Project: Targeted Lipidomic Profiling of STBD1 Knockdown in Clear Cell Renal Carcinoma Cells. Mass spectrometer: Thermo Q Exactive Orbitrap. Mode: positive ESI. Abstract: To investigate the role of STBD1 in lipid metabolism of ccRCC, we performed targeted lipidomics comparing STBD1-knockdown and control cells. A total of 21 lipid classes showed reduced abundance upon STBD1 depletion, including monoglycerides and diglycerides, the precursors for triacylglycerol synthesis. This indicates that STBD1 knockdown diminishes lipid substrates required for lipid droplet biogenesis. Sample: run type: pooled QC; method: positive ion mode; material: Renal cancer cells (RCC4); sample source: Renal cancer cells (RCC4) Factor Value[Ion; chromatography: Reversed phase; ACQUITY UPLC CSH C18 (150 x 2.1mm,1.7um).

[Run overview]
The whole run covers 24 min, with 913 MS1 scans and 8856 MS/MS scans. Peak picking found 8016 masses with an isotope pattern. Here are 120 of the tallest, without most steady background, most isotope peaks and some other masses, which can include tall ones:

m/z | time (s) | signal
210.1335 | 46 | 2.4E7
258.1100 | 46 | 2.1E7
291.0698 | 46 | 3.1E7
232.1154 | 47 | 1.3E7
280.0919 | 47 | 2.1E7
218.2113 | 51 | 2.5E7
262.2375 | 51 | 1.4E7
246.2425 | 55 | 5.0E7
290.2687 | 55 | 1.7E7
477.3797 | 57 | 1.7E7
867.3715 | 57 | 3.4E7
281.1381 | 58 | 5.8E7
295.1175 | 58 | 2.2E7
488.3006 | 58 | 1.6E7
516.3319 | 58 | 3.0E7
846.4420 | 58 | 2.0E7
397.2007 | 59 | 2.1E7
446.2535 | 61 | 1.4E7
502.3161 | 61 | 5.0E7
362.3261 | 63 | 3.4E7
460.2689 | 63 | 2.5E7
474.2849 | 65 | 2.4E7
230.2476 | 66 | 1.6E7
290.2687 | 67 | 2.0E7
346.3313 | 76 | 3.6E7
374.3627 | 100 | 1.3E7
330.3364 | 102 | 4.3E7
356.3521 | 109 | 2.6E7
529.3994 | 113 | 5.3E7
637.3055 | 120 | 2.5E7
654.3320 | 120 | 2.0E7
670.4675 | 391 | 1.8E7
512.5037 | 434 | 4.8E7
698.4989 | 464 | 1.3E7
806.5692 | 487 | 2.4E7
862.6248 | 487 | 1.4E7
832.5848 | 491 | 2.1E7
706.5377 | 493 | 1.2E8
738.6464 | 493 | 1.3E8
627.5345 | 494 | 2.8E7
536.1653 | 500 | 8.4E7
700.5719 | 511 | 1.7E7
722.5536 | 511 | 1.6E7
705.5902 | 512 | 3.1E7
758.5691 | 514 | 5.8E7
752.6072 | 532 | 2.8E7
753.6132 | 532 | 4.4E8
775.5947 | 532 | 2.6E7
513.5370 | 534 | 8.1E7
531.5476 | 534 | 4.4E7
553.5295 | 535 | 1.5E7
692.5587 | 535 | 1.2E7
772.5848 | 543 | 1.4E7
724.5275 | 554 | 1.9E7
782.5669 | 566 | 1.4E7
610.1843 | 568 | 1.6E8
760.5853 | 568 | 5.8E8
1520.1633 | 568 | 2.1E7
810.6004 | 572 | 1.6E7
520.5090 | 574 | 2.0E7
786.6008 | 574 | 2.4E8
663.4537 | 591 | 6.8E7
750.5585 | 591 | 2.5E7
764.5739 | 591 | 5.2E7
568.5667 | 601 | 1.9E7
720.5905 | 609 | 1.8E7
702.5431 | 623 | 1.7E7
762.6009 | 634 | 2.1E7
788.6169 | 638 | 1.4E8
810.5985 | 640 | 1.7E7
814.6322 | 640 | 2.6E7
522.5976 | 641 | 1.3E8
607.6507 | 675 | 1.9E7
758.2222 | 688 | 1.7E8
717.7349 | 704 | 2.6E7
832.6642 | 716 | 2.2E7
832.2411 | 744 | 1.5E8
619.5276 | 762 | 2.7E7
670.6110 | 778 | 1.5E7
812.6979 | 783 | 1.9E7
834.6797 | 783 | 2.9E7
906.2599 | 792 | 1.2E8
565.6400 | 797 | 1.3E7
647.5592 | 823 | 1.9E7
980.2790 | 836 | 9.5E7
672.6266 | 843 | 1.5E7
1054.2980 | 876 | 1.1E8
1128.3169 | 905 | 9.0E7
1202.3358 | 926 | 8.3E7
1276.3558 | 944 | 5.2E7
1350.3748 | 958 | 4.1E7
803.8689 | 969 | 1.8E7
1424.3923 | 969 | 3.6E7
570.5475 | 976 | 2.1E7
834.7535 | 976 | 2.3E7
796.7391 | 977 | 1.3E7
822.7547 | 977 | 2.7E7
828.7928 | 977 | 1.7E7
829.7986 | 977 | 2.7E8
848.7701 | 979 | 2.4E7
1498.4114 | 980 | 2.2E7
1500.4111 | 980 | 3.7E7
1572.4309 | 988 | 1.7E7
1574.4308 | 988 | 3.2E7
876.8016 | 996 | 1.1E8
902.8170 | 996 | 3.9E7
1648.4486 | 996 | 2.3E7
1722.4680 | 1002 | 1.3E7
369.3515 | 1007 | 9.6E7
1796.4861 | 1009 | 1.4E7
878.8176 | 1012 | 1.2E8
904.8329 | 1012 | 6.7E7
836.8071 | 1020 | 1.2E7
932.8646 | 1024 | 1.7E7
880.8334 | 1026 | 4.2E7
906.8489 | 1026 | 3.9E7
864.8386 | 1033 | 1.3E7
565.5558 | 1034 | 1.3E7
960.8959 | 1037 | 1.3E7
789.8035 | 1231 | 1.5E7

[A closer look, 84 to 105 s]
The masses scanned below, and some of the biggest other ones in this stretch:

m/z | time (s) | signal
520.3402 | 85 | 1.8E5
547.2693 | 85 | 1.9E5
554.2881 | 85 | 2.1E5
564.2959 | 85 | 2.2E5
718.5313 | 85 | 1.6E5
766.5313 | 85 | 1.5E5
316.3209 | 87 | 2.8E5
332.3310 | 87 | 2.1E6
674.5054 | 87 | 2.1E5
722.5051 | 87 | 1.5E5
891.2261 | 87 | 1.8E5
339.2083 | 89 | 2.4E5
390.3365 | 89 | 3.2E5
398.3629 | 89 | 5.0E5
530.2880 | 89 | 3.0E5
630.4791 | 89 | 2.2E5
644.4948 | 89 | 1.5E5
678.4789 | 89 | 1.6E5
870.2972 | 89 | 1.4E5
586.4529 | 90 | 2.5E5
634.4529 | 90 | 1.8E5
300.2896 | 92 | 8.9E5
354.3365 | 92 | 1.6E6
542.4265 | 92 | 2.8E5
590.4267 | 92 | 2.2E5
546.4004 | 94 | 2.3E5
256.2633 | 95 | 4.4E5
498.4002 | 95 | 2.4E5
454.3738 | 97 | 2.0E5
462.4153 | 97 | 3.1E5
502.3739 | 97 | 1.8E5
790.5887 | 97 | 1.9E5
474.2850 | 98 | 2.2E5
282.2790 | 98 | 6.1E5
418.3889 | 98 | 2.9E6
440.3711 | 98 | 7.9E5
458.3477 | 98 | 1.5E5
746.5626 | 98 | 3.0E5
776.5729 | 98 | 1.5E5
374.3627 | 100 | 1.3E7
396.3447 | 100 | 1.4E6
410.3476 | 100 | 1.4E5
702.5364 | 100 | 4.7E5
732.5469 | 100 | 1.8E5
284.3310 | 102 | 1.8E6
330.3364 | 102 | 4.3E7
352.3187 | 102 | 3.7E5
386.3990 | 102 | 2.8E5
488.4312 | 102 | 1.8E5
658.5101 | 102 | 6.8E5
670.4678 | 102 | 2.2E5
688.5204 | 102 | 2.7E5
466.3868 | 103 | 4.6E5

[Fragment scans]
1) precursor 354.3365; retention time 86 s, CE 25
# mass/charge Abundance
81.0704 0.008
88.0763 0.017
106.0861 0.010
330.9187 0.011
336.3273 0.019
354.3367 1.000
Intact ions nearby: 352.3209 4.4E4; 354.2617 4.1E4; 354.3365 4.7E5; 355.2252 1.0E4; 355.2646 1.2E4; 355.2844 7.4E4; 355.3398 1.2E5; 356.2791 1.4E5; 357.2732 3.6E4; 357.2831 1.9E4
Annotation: Fragments: 336.3273 C22H42NO+, 88.0763 C4H10NO+. Ion formula C22H44NO2+; adduct and structure open. (p = 0.99).
Possible structures (probability):
CCCCCC=CCC=CCCCCCCCCN(CCO)CCO as [M+H]+ (45%)
N,N-bis(2-hydroxyethyl)octadecanamide, CCCCCCCCCCCCCCCCCC(=O)N(CCO)CCO as [M+H-H2O]+ (5%)
other (50%)

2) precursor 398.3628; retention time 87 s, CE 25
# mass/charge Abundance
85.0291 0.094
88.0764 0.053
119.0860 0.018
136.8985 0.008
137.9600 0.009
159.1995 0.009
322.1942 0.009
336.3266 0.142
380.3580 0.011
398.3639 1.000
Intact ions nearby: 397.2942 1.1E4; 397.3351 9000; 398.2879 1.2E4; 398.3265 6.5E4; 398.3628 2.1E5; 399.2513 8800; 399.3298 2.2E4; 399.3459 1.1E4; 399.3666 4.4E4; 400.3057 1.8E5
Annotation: Assigned product ions: 336.3266 C22H42NO+, 85.0291 C4H5O2+. Tentative composition C24H48NO3+. (p = 0.74).
Possible structures for C24H47NO3 [M+H]+ (probability):
CCCCCC=CCC=CCCCCCCCCN(CCO)CCOCCO (16%)
other (84%)

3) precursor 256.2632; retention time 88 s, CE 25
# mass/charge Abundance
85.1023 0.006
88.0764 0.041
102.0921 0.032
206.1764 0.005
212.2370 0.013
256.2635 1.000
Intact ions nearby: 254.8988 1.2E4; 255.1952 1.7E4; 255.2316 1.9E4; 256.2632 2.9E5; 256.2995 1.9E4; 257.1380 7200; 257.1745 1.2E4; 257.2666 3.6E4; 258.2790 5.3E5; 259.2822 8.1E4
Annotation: Ion formula C16H34NO+; adduct and structure open. (p = 0.99).
Possible structures for C16H35NO2 [M+H-H2O]+ (probability):
Lauryldiethanolamine, CCCCCCCCCCCCN(CCO)CCO (22%)
other (78%)

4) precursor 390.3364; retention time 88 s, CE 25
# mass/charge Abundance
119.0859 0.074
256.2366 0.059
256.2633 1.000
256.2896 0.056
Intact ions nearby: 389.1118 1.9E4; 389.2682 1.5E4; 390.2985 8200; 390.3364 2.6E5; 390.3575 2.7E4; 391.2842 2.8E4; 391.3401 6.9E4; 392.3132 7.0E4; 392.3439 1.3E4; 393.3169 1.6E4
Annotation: Ion formula C25H44NO2+; adduct and structure open. A better scan would help confirm this.

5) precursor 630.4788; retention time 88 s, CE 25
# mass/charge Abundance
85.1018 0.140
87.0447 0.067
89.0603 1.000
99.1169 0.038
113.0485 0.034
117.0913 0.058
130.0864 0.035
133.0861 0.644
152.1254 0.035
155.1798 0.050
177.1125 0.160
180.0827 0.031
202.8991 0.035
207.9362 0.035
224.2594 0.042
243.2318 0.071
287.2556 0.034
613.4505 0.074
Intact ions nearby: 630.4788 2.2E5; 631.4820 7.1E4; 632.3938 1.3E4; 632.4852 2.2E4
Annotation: Peaks explained: 177.1125 C8H17O4+, 133.0861 C6H13O3+, 117.0913 C6H13O2+, 89.0603 C4H9O2+, 87.0447 C4H7O2+, 85.1018 C6H13+. [M+NH4]+ of C31H64O11; a weak lead is CCCCCCCCCCCOCCOCCOCCOCCOCCOCCOCCOCCOCCOCCO or something close to it. (p = 0.57) Class: Organooxygen compounds.

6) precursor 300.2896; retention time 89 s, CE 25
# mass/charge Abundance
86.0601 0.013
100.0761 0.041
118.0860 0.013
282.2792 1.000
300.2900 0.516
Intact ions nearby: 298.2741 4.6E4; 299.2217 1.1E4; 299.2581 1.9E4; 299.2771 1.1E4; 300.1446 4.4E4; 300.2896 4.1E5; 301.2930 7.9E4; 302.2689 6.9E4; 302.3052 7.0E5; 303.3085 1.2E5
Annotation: Precursor loses H2O to 282.2792. Ion formula C18H38NO2+; adduct and structure open.

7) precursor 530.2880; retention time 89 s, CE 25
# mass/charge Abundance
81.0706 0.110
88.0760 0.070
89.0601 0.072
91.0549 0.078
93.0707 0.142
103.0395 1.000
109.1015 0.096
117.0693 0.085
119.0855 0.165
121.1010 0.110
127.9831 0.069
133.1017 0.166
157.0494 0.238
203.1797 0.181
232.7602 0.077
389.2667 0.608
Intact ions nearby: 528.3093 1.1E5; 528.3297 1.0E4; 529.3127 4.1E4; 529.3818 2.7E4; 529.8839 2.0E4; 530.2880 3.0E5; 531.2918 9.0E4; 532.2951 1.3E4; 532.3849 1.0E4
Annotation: Assigned product ions: 203.1797 C15H23+, 157.0494 C7H9O4+, 133.1017 C10H13+, 103.0395 C4H7O3+. Ion formula C26H45NO8P+; adduct and structure open. (p = 0.98) Class: Glycerophospholipids.

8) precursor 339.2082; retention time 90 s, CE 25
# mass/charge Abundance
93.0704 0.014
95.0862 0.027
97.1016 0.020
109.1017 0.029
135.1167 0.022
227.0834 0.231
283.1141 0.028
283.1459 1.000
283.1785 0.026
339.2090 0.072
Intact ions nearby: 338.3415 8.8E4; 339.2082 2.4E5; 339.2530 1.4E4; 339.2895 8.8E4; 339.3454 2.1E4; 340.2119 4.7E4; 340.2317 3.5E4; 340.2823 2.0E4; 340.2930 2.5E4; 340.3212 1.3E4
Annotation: Precursor loses C4H8 to 283.1459. Tentative composition C21H27N2O2+. A better scan would help confirm this. (p = 0.72)

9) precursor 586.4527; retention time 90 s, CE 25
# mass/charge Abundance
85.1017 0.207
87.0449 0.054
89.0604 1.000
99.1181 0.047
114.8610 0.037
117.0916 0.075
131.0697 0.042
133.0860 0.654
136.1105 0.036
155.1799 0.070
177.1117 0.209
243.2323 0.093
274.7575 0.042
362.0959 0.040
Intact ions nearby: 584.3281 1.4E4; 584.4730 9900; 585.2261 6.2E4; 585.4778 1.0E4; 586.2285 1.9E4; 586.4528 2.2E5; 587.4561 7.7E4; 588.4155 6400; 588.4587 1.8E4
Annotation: Assigned product ions: 243.2323 C15H31O2+, 133.0860 C6H13O3+, 89.0604 C4H9O2+, 85.1017 C6H13+. [M+NH4]+ of C29H60O10; a weak lead is CCCCCCCCCCCOCCOCCOCCOCCOCCOCCOCCOCCOCCO or something close to it. (p = 0.70)

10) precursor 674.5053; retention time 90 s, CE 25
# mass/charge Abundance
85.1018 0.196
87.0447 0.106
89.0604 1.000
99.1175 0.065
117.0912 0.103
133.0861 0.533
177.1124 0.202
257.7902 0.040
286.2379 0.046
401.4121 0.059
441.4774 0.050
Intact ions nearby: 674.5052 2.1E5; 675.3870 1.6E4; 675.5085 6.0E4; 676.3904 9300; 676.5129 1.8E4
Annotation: Fragments: 133.0861 C6H13O3+, 89.0604 C4H9O2+. [M+NH4]+ of C33H68O12; a weak lead is CCCCCCCCCCCOCCOCCOCCOCCOCCOCCOCCOCCOCCOCCOCCO or something close to it. (p = 0.60)

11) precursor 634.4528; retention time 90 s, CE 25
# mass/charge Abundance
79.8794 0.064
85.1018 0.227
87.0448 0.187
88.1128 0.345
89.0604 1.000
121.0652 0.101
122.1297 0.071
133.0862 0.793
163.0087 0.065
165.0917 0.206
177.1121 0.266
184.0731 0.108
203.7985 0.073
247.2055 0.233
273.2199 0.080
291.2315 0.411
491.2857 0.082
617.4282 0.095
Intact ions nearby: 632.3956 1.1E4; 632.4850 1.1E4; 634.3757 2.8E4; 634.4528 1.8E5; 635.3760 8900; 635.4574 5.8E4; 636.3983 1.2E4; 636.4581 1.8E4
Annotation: Assigned ions: 177.1121 C8H17O4+, 165.0917 C10H13O2+, 133.0862 C6H13O3+, 89.0604 C4H9O2+, 87.0448 C4H7O2+, 85.1018 C6H13+. Ion formula C33H64NO10+; adduct and structure open. (p = 1.00) Class: Phenol ethers.

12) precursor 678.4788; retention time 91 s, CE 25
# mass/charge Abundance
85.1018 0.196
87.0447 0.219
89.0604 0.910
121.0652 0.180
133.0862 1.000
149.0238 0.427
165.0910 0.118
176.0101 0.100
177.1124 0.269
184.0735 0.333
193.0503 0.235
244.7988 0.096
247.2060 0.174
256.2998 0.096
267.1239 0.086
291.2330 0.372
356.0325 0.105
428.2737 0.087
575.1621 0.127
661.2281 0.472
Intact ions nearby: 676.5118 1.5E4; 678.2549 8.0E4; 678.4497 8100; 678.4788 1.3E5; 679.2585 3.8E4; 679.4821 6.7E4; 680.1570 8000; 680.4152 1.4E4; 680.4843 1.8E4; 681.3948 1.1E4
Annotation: Fragments with one fitting formula: 133.0862 C6H13O3+, 121.0652 C8H9O+, 89.0604 C4H9O2+, 87.0447 C4H7O2+, 85.1018 C6H13+. Formula: undetermined. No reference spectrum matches.

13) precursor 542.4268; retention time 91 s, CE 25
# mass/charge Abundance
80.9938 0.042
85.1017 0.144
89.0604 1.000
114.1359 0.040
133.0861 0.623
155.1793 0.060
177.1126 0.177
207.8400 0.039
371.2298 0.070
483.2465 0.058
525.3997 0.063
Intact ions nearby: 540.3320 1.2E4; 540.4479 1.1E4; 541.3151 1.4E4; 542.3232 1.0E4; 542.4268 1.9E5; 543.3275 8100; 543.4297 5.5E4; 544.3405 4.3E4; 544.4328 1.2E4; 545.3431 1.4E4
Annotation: Assigned product ions: 177.1126 C8H17O4+, 133.0861 C6H13O3+, 89.0604 C4H9O2+. Likely formula C27H56O9 ([M+NH4]+, ion C27H60NO9+). (p = 0.96). Class: Organooxygen compounds.
Possible structures for C27H56O9 [M+NH4]+ (probability):
CCCCCCCCCCCOCCOCCOCCOCCOCCOCCOCCOCCO (18%)
CCCCCCCCCC(C)OCCOCCOCCOCCOCCOCCOCCOCCO (in silico) (10%)
CCCCCCCCC(CC)OCCOCCOCCOCCOCCOCCOCCOCCO (in silico) (4%)
other (68%)

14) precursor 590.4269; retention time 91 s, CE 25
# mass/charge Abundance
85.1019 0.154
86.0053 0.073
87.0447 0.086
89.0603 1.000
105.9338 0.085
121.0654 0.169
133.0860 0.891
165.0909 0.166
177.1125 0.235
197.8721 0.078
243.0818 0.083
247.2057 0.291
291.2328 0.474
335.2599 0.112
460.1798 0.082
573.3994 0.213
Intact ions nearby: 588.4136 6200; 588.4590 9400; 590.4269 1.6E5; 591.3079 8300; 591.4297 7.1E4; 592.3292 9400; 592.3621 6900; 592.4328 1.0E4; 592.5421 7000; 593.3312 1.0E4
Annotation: Assigned ions: 291.2328 C19H31O2+, 165.0909 C10H13O2+, 121.0654 C8H9O+, 85.1019 C6H13+. [M+NH4]+ of C31H56O9; a weak lead is CCCCCCCCCc1ccc(OCCOCCOCCOCCOCCOCCOCCOCCO)cc1 or something close to it. (p = 0.52).
Possible structures for C31H56O9 [M+NH4]+ (probability):
CCCCCCCCCc1ccc(OCCOCCOCCOCCOCCOCCOCCOCCO)cc1 (30%)
CCCCCCC(C)(C)c1ccc(OCCOCCOCCOCCOCCOCCOCCOCCO)cc1 (20%)
other (50%)

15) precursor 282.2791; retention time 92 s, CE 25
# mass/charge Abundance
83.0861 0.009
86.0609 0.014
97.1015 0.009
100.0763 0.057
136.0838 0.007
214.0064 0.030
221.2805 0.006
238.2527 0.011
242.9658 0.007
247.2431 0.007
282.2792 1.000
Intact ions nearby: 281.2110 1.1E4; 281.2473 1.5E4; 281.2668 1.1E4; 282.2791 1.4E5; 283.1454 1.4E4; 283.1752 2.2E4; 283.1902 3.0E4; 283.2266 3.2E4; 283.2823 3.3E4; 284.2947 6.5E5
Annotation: Fragments: 247.2431 C18H31+, 100.0763 C5H10NO+, 97.1015 C7H13+, 86.0609 C4H8NO+, 83.0861 C6H11+. Ion formula C18H36NO+; adduct and structure open. May be an in-source fragment. (p = 0.99)

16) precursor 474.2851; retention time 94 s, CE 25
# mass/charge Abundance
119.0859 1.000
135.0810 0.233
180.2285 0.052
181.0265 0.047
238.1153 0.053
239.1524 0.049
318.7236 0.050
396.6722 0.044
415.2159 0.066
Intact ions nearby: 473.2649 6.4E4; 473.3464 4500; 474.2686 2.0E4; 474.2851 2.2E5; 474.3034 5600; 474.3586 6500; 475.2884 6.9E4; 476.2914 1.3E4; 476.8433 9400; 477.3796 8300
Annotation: Peaks explained: 135.0810 C9H11O+, 119.0859 C9H11+. Ion formula C27H40NO6+; adduct and structure open. (p = 0.91)

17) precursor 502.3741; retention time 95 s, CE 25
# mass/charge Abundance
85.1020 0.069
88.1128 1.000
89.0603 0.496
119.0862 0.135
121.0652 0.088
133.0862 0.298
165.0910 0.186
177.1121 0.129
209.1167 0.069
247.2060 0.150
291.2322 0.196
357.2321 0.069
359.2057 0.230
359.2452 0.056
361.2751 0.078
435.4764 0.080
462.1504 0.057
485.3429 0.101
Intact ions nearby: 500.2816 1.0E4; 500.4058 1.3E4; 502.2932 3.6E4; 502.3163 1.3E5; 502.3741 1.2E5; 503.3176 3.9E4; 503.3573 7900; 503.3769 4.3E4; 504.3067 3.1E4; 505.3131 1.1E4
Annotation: Fragments: 359.2452 C19H35O6+, 247.2060 C17H27O+, 165.0910 C10H13O2+, 121.0652 C8H9O+, 119.0862 C9H11+, 85.1020 C6H13+. Ion formula C27H52NO7+; adduct and structure open. (p = 0.97)

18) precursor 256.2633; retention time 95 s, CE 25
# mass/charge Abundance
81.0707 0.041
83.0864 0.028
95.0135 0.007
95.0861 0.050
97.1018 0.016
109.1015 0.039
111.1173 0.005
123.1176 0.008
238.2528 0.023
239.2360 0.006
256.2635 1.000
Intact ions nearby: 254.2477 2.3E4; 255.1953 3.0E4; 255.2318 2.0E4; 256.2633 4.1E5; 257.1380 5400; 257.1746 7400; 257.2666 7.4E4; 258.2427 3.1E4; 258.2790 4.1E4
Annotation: Assigned product ions: 123.1176 C9H15+, 109.1015 C8H13+, 97.1018 C7H13+, 95.0861 C7H11+, 83.0864 C6H11+, 81.0707 C6H9+. Ion formula C16H34NO+; adduct and structure open. (p = 1.00)

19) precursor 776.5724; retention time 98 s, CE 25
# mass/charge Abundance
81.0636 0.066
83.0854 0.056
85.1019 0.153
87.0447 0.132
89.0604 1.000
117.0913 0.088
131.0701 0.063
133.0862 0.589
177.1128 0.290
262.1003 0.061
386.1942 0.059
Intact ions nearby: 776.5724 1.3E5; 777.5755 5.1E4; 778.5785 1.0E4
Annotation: Fragment formulas: 177.1128 C8H17O4+, 133.0862 C6H13O3+, 117.0913 C6H13O2+, 89.0604 C4H9O2+, 87.0447 C4H7O2+, 85.1019 C6H13+. Tentative composition C38H82NO14+. (p = 0.50). Class: Organooxygen compounds.
Possible structures for C38H78O14 [M+NH4]+ (probability):
CCCCCCCCCCCCOCCOCCOCCOCCOCCOCCOCCOCCOCCOCCOCCOCCOCCO (42%)
other (58%)

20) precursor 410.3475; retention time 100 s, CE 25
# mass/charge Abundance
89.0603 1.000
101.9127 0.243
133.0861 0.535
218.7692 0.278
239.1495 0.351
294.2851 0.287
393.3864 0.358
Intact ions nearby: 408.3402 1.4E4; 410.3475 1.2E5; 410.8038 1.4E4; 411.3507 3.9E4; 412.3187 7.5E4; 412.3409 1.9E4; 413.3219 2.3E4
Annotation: Likely formula C21H44O6 ([M+NH4]+, ion C21H48NO6+). (p = 0.95). Class: Organooxygen compounds.
Possible structures for C21H44O6 [M+NH4]+ (probability):
2-[2-[2-[2-(2-undecoxyethoxy)ethoxy]ethoxy]ethoxy]ethanol, CCCCCCCCCCCOCCOCCOCCOCCOCCO (46%)
other (54%)

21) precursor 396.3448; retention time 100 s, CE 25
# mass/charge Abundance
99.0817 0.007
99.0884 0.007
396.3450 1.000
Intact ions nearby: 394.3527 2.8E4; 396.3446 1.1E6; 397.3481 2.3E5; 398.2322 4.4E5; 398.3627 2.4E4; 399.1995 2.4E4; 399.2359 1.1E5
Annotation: Ion formula C22H47NNaO3+; adduct and structure open. This ion alone may not settle the call.

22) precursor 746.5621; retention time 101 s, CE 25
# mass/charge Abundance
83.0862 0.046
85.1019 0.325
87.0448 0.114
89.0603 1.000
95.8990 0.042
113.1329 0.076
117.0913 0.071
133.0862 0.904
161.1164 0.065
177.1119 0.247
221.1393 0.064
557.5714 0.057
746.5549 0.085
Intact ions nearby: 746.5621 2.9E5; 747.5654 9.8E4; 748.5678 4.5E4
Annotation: Peaks explained: 133.0862 C6H13O3+, 89.0603 C4H9O2+. [M+NH4]+ of C37H76O13; a weak lead is CCCCCCCCCCCCCOCCOCCOCCOCCOCCOCCOCCOCCOCCOCCOCCOCCO or something close to it. (p = 0.50).
Possible structures for C37H76O13 [M+NH4]+ (probability):
CCCCCCCCCCCCCOCCOCCOCCOCCOCCOCCOCCOCCOCCOCCOCCOCCO (37%)
CC(C)CCCCCCCCCCOCCOCCOCCOCCOCCOCCOCCOCCOCCOCCOCCOCCO (4%)
other (59%)

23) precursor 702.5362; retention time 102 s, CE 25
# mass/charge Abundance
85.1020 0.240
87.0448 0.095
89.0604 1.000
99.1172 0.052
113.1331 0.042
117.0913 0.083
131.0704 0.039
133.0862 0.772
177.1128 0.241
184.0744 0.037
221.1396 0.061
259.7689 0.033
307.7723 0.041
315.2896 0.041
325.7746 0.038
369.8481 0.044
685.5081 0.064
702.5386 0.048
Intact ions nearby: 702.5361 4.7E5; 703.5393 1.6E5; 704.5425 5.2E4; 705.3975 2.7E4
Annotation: Fragment formulas: 177.1128 C8H17O4+, 133.0862 C6H13O3+, 89.0604 C4H9O2+, 85.1020 C6H13+. Likely formula C35H72O12 ([M+NH4]+, ion C35H76NO12+). (p = 0.79).
Possible structures for C35H72O12 [M+NH4]+ (probability):
CCCCCCCCCCCCCOCCOCCOCCOCCOCCOCCOCCOCCOCCOCCOCCO (47%)
CC(C)CCCCCCCCCCOCCOCCOCCOCCOCCOCCOCCOCCOCCOCCOCCO (4%)
other (49%)

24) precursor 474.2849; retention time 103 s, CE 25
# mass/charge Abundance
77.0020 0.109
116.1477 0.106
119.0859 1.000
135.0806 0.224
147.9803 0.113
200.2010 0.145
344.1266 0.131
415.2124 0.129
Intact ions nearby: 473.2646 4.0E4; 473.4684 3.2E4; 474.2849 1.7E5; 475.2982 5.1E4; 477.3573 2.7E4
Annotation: Assigned ions: 200.2010 C12H26NO+, 135.0806 C9H11O+, 119.0859 C9H11+. Ion formula C27H40NO6+; adduct and structure open. (p = 0.91)

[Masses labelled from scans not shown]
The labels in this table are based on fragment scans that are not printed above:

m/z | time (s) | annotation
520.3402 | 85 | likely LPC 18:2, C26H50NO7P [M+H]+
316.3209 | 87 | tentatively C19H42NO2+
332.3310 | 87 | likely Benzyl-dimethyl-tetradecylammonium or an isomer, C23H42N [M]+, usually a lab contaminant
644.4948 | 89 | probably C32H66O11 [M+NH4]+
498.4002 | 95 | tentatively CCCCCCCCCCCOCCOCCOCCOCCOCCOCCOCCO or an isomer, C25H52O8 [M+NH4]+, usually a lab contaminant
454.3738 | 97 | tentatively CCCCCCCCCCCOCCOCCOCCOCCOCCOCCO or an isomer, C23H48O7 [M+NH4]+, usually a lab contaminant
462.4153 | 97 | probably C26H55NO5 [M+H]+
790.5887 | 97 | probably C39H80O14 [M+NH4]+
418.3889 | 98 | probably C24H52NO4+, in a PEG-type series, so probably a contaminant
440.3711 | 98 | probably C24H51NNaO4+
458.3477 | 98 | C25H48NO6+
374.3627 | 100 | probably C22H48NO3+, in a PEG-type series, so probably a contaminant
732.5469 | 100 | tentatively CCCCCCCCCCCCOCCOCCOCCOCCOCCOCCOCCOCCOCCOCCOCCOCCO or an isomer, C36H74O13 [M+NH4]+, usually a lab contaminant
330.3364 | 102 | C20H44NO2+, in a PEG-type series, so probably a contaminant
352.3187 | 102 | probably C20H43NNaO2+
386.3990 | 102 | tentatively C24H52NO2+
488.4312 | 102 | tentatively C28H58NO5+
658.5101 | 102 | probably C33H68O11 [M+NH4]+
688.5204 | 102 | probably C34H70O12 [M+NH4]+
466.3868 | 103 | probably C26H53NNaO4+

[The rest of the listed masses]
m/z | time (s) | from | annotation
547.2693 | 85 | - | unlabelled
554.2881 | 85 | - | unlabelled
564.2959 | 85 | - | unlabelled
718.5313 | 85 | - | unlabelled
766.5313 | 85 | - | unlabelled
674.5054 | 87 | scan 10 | tentatively CCCCCCCCCCCOCCOCCOCCOCCOCCOCCOCCOCCOCCOCCOCCO or an isomer, C33H68O12 [M+NH4]+, usually a lab contaminant
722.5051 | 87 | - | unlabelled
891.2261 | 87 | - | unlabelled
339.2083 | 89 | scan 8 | tentatively C21H27N2O2+
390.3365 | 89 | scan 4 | probably C25H44NO2+
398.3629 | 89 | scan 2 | tentatively C24H48NO3+
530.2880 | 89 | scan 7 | C26H45NO8P+
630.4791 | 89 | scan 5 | tentatively CCCCCCCCCCCOCCOCCOCCOCCOCCOCCOCCOCCOCCOCCO or an isomer, C31H64O11 [M+NH4]+, usually a lab contaminant
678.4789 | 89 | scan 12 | unlabelled
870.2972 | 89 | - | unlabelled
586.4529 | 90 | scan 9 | tentatively CCCCCCCCCCCOCCOCCOCCOCCOCCOCCOCCOCCOCCO or an isomer, C29H60O10 [M+NH4]+, usually a lab contaminant
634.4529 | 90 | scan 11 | C33H64NO10+
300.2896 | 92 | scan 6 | probably C18H38NO2+
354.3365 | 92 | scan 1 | C22H44NO2+
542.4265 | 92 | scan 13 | probably C27H56O9 [M+NH4]+
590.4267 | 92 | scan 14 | tentatively CCCCCCCCCc1ccc(OCCOCCOCCOCCOCCOCCOCCOCCO)cc1 or an isomer, C31H56O9 [M+NH4]+, usually a lab contaminant
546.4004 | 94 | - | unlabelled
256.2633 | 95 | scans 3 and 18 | C16H34NO+
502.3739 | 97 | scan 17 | C27H52NO7+
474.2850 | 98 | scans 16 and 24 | C27H40NO6+
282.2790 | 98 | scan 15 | C18H36NO+
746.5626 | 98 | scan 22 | tentatively CCCCCCCCCCCCCOCCOCCOCCOCCOCCOCCOCCOCCOCCOCCOCCOCCO or an isomer, C37H76O13 [M+NH4]+, usually a lab contaminant
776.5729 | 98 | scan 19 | tentatively C38H82NO14+
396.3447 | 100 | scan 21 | probably C22H47NNaO3+
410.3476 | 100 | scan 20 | probably C21H44O6 [M+NH4]+
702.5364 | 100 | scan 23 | probably C35H72O12 [M+NH4]+
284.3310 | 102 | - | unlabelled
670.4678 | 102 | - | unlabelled